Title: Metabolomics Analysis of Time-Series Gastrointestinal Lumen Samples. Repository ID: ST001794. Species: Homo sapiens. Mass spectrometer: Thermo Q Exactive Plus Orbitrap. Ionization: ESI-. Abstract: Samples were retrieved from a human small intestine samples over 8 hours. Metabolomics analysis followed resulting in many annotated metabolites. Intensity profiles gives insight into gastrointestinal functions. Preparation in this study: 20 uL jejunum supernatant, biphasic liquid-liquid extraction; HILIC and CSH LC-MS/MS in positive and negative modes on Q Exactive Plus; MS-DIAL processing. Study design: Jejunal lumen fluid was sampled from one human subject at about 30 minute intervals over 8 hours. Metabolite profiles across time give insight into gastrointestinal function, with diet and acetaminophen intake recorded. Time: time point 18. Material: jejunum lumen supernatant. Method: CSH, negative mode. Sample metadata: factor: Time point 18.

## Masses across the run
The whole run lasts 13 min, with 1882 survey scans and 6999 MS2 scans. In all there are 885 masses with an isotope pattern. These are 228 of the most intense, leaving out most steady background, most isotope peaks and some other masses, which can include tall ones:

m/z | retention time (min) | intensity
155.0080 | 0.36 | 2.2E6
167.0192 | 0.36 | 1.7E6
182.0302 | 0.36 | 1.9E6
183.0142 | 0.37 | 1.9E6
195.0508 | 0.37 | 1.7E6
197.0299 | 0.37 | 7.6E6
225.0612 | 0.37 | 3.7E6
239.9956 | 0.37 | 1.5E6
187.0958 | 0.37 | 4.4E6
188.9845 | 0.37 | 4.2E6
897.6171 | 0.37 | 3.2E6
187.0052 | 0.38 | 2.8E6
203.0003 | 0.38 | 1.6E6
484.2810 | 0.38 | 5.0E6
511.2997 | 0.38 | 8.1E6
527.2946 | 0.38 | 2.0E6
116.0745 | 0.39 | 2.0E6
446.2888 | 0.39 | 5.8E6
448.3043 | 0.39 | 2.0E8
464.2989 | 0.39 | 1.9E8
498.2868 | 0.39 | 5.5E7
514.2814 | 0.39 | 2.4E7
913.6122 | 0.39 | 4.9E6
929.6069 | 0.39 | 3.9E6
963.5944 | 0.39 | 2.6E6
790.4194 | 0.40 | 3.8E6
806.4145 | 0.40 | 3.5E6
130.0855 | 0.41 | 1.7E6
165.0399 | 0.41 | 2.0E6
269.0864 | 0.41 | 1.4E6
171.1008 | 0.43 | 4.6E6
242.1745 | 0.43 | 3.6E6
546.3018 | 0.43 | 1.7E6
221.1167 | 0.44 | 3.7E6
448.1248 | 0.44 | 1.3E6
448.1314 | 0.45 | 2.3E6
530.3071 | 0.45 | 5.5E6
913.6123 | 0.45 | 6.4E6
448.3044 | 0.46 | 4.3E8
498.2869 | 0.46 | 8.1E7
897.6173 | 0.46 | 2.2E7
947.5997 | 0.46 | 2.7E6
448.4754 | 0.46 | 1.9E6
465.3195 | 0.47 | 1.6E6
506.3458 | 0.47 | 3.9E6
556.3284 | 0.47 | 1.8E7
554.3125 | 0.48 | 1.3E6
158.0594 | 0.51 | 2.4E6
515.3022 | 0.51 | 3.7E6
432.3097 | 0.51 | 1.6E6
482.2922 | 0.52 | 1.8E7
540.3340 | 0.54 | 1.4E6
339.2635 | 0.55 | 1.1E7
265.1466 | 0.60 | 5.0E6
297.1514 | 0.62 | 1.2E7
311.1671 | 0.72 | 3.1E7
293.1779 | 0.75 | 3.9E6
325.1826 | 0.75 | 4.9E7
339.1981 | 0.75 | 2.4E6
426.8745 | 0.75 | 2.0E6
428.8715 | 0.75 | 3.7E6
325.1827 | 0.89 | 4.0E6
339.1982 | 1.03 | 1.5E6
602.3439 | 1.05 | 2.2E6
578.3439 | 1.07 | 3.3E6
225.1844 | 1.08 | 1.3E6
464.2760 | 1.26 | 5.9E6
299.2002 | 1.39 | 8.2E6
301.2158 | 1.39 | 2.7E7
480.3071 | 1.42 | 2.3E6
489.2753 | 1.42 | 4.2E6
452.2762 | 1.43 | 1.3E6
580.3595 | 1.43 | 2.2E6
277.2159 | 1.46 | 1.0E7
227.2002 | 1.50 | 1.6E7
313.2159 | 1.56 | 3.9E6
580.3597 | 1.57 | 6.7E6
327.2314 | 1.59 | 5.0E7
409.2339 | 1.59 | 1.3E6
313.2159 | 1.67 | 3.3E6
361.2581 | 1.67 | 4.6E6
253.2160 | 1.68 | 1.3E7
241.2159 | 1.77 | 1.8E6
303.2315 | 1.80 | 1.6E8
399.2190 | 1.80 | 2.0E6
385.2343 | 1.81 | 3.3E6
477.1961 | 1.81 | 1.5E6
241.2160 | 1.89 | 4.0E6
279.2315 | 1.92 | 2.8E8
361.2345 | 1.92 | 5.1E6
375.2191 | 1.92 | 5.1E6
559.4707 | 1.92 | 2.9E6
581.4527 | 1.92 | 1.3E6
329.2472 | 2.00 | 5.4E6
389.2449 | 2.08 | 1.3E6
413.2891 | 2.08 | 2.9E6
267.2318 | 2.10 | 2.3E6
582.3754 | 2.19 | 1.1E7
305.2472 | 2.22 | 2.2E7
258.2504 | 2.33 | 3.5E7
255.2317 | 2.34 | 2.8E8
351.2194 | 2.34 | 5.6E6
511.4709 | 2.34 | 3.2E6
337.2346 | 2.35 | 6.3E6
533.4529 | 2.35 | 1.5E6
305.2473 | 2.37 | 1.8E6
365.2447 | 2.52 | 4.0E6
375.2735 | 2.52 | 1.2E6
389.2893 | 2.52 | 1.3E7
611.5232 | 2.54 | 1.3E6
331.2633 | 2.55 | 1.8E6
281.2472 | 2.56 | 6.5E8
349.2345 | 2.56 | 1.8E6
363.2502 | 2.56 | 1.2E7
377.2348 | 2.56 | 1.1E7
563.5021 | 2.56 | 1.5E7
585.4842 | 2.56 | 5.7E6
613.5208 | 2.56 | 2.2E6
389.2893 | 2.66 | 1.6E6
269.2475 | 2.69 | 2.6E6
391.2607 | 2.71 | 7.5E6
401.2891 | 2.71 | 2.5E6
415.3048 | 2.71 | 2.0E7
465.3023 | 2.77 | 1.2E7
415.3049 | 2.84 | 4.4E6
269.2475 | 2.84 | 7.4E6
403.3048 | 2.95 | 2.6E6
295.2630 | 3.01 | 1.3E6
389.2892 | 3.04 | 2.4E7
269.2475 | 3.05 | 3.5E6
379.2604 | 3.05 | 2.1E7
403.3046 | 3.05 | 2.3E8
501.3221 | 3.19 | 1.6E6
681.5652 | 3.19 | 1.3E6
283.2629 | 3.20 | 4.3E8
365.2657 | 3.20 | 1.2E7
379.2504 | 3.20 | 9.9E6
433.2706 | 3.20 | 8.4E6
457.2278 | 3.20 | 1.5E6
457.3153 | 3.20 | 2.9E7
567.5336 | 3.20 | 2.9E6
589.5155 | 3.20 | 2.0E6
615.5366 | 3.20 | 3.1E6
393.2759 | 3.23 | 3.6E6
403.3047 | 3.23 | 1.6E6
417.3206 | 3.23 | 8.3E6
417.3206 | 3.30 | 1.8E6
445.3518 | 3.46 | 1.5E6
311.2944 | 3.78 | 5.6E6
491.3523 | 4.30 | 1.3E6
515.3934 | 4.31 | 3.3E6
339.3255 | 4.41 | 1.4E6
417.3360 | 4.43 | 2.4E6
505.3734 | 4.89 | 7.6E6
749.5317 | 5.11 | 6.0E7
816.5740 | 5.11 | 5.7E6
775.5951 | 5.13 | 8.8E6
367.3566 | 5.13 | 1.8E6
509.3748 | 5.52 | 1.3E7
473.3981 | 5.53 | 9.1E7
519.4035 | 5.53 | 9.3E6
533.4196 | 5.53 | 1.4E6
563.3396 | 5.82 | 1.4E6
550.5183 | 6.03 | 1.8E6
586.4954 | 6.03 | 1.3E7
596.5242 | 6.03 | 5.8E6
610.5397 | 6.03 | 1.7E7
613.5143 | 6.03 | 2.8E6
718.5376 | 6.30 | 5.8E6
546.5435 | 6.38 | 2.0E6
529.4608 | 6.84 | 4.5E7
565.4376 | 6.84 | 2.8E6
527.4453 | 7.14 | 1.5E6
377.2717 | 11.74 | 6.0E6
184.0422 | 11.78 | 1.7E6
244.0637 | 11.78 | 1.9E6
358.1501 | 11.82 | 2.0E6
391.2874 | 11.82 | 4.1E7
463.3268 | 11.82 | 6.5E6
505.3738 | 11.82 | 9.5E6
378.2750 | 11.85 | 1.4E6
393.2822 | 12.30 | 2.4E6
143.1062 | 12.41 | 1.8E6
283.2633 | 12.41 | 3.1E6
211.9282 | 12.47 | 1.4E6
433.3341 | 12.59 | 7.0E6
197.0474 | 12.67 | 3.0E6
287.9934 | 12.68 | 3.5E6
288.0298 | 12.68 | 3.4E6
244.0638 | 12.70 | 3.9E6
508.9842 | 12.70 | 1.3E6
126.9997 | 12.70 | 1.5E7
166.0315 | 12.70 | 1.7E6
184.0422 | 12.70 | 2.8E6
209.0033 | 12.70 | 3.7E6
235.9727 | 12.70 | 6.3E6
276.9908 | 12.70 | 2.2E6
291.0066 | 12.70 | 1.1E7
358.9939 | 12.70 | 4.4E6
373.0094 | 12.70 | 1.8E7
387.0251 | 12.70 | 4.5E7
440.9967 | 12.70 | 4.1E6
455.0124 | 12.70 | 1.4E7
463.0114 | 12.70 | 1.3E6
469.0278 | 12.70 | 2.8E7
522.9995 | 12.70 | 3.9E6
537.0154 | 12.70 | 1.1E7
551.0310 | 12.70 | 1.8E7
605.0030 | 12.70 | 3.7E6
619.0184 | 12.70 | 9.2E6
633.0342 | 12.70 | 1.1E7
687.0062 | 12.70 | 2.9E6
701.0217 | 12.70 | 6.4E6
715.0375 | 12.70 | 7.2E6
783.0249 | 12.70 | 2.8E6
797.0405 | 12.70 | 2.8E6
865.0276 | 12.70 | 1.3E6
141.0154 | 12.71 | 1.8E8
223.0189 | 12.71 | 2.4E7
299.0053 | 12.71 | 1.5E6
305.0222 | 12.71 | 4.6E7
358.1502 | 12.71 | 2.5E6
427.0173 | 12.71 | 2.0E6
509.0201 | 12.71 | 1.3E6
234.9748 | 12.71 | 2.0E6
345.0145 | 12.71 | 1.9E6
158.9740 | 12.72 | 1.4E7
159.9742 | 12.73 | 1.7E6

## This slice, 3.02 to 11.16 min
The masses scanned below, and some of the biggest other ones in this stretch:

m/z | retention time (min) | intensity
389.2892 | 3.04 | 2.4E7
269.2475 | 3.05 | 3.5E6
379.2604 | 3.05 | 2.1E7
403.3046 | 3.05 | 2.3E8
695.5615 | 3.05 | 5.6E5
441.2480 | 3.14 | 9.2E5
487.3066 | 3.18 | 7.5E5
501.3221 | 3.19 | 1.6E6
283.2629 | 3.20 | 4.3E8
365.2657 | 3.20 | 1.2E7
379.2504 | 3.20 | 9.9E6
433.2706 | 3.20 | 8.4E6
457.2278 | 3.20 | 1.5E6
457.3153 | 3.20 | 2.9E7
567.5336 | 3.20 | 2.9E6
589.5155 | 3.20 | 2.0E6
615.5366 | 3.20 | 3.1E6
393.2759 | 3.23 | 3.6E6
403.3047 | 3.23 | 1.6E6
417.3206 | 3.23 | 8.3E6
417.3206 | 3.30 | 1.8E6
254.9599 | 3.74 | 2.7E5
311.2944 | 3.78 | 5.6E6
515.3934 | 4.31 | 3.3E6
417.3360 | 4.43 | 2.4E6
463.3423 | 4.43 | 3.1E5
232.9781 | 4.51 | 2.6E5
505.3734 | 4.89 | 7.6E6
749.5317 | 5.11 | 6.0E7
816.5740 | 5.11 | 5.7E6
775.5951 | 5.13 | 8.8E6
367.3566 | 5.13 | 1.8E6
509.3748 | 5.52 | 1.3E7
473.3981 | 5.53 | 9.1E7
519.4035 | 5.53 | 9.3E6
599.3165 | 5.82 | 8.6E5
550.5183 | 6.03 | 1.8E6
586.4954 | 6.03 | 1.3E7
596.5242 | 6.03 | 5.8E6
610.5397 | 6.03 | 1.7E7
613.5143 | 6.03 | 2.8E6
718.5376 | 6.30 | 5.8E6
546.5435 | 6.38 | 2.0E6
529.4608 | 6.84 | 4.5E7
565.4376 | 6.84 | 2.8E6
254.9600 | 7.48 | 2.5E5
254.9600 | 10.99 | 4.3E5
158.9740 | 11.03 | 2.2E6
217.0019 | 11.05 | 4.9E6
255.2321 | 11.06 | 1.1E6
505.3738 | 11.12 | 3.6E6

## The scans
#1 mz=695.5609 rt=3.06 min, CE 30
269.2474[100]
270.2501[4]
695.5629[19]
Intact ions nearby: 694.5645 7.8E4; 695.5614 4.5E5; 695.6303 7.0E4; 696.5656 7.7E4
Ranked ion formulas (unconfirmed): C45H75O5- 0.79. Top candidate: [M-H]- of C45H76O5.

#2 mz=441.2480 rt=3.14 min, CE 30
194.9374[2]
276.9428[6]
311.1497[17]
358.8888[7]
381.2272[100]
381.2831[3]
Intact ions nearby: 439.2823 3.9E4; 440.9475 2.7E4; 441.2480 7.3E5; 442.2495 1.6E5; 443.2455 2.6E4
Mass differences fit C2H4O2 to 381.2272. Ranked ion formulas (unconfirmed): C23H37O8- 0.79. Top candidate: [M-H]- of C23H38O8. Assuming C23H37O8-: peaks explained: 381.2272 C21H33O6-, 311.1497 C16H23O6-.

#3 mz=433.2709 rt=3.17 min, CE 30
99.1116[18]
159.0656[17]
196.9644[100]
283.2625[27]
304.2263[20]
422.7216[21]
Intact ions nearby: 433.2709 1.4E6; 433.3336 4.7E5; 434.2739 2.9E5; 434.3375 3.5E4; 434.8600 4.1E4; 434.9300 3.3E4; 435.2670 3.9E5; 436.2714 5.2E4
Ranked ion formulas (unconfirmed): C23H42ClO5- 0.10.

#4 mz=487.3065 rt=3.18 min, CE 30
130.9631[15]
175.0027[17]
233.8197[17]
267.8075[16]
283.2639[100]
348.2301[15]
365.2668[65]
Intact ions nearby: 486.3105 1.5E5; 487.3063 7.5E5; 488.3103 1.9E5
Ranked ion formulas (unconfirmed): C29H43O6- 0.24.

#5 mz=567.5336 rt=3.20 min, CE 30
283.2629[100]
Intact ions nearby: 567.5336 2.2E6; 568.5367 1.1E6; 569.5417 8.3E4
Composition C36H71O4-; not identified further. (p = 0.95).
Peaks: 283.2629 C18H35O2-

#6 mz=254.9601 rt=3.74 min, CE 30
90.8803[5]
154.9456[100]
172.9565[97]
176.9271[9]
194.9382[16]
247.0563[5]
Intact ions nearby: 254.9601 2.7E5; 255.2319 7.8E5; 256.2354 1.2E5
Reads as inorganic or metal-containing ion. (p = 0.80) The spectrum may be mixed.

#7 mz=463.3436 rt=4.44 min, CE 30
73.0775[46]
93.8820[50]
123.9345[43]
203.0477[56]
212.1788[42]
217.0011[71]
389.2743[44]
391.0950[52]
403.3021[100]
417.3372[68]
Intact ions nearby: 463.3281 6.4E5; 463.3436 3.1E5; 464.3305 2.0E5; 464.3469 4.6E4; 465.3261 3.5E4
Ion formula probably C28H47O5-. This scan alone may not settle the call. Some main peaks are unassigned, so the spectrum may be mixed. The spectrum may be mixed.

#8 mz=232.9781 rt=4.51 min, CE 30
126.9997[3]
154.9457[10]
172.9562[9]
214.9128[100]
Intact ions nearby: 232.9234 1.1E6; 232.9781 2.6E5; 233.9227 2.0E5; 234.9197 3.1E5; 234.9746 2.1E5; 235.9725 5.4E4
Reads as inorganic or metal-containing ion. (p = 0.80) The spectrum may be mixed.

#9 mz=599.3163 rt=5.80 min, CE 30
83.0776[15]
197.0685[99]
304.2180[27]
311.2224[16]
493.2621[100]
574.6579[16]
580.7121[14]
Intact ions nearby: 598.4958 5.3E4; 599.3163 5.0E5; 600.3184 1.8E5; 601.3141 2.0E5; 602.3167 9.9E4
Ranked ion formulas (unconfirmed): C29H47N2O11- 0.35.

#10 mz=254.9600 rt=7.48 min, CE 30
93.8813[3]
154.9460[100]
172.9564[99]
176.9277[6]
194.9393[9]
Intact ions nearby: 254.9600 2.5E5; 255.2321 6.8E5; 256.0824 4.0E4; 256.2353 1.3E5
Reads as inorganic or metal-containing ion. (p = 0.80) The spectrum may be mixed.

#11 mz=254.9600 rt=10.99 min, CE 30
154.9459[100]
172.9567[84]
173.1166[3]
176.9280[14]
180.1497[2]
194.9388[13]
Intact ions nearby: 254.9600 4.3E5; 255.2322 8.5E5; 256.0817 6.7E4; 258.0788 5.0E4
Reads as inorganic or metal-containing ion. (p = 0.80) The spectrum may be mixed.

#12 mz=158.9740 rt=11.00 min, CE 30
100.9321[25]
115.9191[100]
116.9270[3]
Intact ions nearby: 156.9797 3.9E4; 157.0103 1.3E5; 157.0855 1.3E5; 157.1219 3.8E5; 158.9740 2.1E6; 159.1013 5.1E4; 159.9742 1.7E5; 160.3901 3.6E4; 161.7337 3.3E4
Reads as inorganic or metal-containing ion. (p = 0.80)

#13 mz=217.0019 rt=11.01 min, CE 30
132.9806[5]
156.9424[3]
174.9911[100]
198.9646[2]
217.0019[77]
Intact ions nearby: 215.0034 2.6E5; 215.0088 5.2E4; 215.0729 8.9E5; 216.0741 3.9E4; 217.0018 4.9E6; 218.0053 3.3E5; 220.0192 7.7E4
Mass differences fit C2H2O to 174.9911. Ranked ion formulas (unconfirmed): C6H6N2O5P- 0.13.

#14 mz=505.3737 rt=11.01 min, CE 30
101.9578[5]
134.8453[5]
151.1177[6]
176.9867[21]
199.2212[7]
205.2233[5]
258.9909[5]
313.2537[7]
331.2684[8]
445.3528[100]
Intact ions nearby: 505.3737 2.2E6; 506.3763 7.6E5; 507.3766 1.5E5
Ion formula probably C27H53O8-. This scan alone may not settle the call. (p = 0.89).
Peaks: 445.3528 C25H49O6- (loss of C2H4O2)

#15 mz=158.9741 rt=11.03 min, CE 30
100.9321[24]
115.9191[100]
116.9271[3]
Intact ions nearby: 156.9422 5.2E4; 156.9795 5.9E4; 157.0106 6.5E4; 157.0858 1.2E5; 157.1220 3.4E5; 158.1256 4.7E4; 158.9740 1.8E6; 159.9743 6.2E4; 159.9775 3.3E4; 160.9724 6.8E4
Reads as inorganic or metal-containing ion. (p = 0.80)

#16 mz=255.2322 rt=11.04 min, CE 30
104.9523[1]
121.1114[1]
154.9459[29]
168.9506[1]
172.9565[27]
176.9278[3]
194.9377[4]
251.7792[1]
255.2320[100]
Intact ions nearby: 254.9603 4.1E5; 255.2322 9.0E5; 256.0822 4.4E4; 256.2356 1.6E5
Composition C16H31O2-; not identified further.

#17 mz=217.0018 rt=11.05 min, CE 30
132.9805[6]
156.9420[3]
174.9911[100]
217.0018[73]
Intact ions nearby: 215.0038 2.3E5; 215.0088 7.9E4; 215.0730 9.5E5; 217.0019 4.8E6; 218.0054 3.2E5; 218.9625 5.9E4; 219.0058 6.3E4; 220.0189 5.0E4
Mass differences fit C2H2O to 174.9911. Ranked ion formulas (unconfirmed): C6H6N2O5P- 0.15.

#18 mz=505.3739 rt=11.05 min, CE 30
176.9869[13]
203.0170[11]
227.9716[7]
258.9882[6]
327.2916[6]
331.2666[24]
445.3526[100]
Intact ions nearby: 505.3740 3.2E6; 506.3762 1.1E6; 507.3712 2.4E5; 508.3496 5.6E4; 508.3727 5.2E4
Ion formula probably C27H53O8-. This scan alone may not settle the call. (p = 0.89).
Peaks: 445.3526 C25H49O6- (loss of C2H4O2)

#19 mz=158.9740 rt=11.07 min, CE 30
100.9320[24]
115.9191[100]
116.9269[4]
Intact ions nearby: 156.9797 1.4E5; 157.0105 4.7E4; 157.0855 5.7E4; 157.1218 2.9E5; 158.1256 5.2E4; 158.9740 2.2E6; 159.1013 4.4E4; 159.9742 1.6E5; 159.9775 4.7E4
Reads as inorganic or metal-containing ion. (p = 0.80)

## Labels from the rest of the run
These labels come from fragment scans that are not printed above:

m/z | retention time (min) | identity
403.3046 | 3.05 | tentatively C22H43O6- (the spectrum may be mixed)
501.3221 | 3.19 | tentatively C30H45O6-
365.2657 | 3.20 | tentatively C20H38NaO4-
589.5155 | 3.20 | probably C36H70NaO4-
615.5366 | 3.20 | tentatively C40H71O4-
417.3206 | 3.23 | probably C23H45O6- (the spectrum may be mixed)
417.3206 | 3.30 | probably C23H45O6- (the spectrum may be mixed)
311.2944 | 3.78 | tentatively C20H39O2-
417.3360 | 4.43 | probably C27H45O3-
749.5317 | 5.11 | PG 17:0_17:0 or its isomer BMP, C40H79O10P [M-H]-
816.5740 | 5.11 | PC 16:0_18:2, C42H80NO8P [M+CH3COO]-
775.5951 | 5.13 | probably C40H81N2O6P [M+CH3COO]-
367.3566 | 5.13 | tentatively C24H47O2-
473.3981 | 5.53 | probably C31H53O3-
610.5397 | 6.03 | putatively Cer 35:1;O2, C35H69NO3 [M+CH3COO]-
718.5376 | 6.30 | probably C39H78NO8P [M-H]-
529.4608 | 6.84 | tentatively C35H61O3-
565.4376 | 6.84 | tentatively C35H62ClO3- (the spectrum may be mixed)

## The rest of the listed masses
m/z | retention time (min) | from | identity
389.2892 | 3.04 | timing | probably [M+HCOO]- of the molecule that gives 403.3046 (tentatively C20H40O4)
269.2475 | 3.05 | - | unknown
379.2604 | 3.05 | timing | probably [M+Cl]- of the molecule that gives 403.3046 (tentatively C20H40O4)
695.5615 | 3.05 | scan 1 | unknown
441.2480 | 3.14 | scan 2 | unknown
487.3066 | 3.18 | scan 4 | unknown
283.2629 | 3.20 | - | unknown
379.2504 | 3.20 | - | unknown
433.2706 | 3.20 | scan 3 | unknown
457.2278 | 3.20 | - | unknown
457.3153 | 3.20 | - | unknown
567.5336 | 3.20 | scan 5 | C36H71O4-
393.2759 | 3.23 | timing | probably [M+Cl]- of the molecule that gives 417.3206 (C21H42O4)
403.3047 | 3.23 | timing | probably [M+HCOO]- of the molecule that gives 417.3206 (C21H42O4)
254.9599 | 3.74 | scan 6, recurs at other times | probably an inorganic or metal-containing ion (perhaps background, or a peak's tail)
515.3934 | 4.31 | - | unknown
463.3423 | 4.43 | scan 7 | tentatively C28H47O5- (the spectrum may be mixed)
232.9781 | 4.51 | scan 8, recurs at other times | probably an inorganic or metal-containing ion (perhaps background, or a peak's tail)
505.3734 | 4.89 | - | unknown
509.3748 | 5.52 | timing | probably [M+Cl]- of the molecule that gives 473.3981 (C31H54O3)
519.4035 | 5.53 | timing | probably [M+HCOO]- of the molecule that gives 473.3981 (C31H54O3)
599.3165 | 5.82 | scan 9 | unknown
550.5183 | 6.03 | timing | probably [M-H]- of the molecule that gives 610.5397 (putatively Cer 35:1;O2)
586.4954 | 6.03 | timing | probably [M+Cl]- of the molecule that gives 610.5397 (putatively Cer 35:1;O2)
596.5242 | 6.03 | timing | probably [M+HCOO]- of the molecule that gives 610.5397 (putatively Cer 35:1;O2)
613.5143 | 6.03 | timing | probably [M+NO3]- of the molecule that gives 610.5397 (putatively Cer 35:1;O2)
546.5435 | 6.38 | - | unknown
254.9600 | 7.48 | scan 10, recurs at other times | probably an inorganic or metal-containing ion (perhaps background, or a peak's tail)
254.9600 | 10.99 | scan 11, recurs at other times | probably an inorganic or metal-containing ion (perhaps background, or a peak's tail)
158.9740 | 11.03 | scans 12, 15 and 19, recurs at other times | probably an inorganic or metal-containing ion (perhaps background, or a peak's tail)
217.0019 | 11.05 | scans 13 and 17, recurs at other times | unknown (perhaps background, or a peak's tail)
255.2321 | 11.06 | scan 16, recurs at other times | probably C16H31O2- (perhaps background, or a peak's tail)
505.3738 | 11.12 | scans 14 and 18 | tentatively C27H53O8-

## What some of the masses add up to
- At 3.05 min, 3 masses probably come from one molecule, C20H40O4: 403.3046 [M+CH3COO]-, 389.2892 [M+HCOO]- and 379.2604 [M+Cl]-.
- At 3.23 min, 3 masses probably come from one molecule, C21H42O4: 417.3206 [M+CH3COO]-, 403.3047 [M+HCOO]- and 393.2759 [M+Cl]-.
- At 5.53 min, 3 masses probably come from one molecule, C31H54O3: 473.3981 [M-H]-, 519.4035 [M+HCOO]- and 509.3748 [M+Cl]-.
- At 6.03 min, 5 masses probably come from one molecule, putatively Cer 35:1;O2 (C35H69NO3): 610.5397 [M+CH3COO]-, 550.5183 [M-H]-, 596.5242 [M+HCOO]-, 586.4954 [M+Cl]- and 613.5143 [M+NO3]-.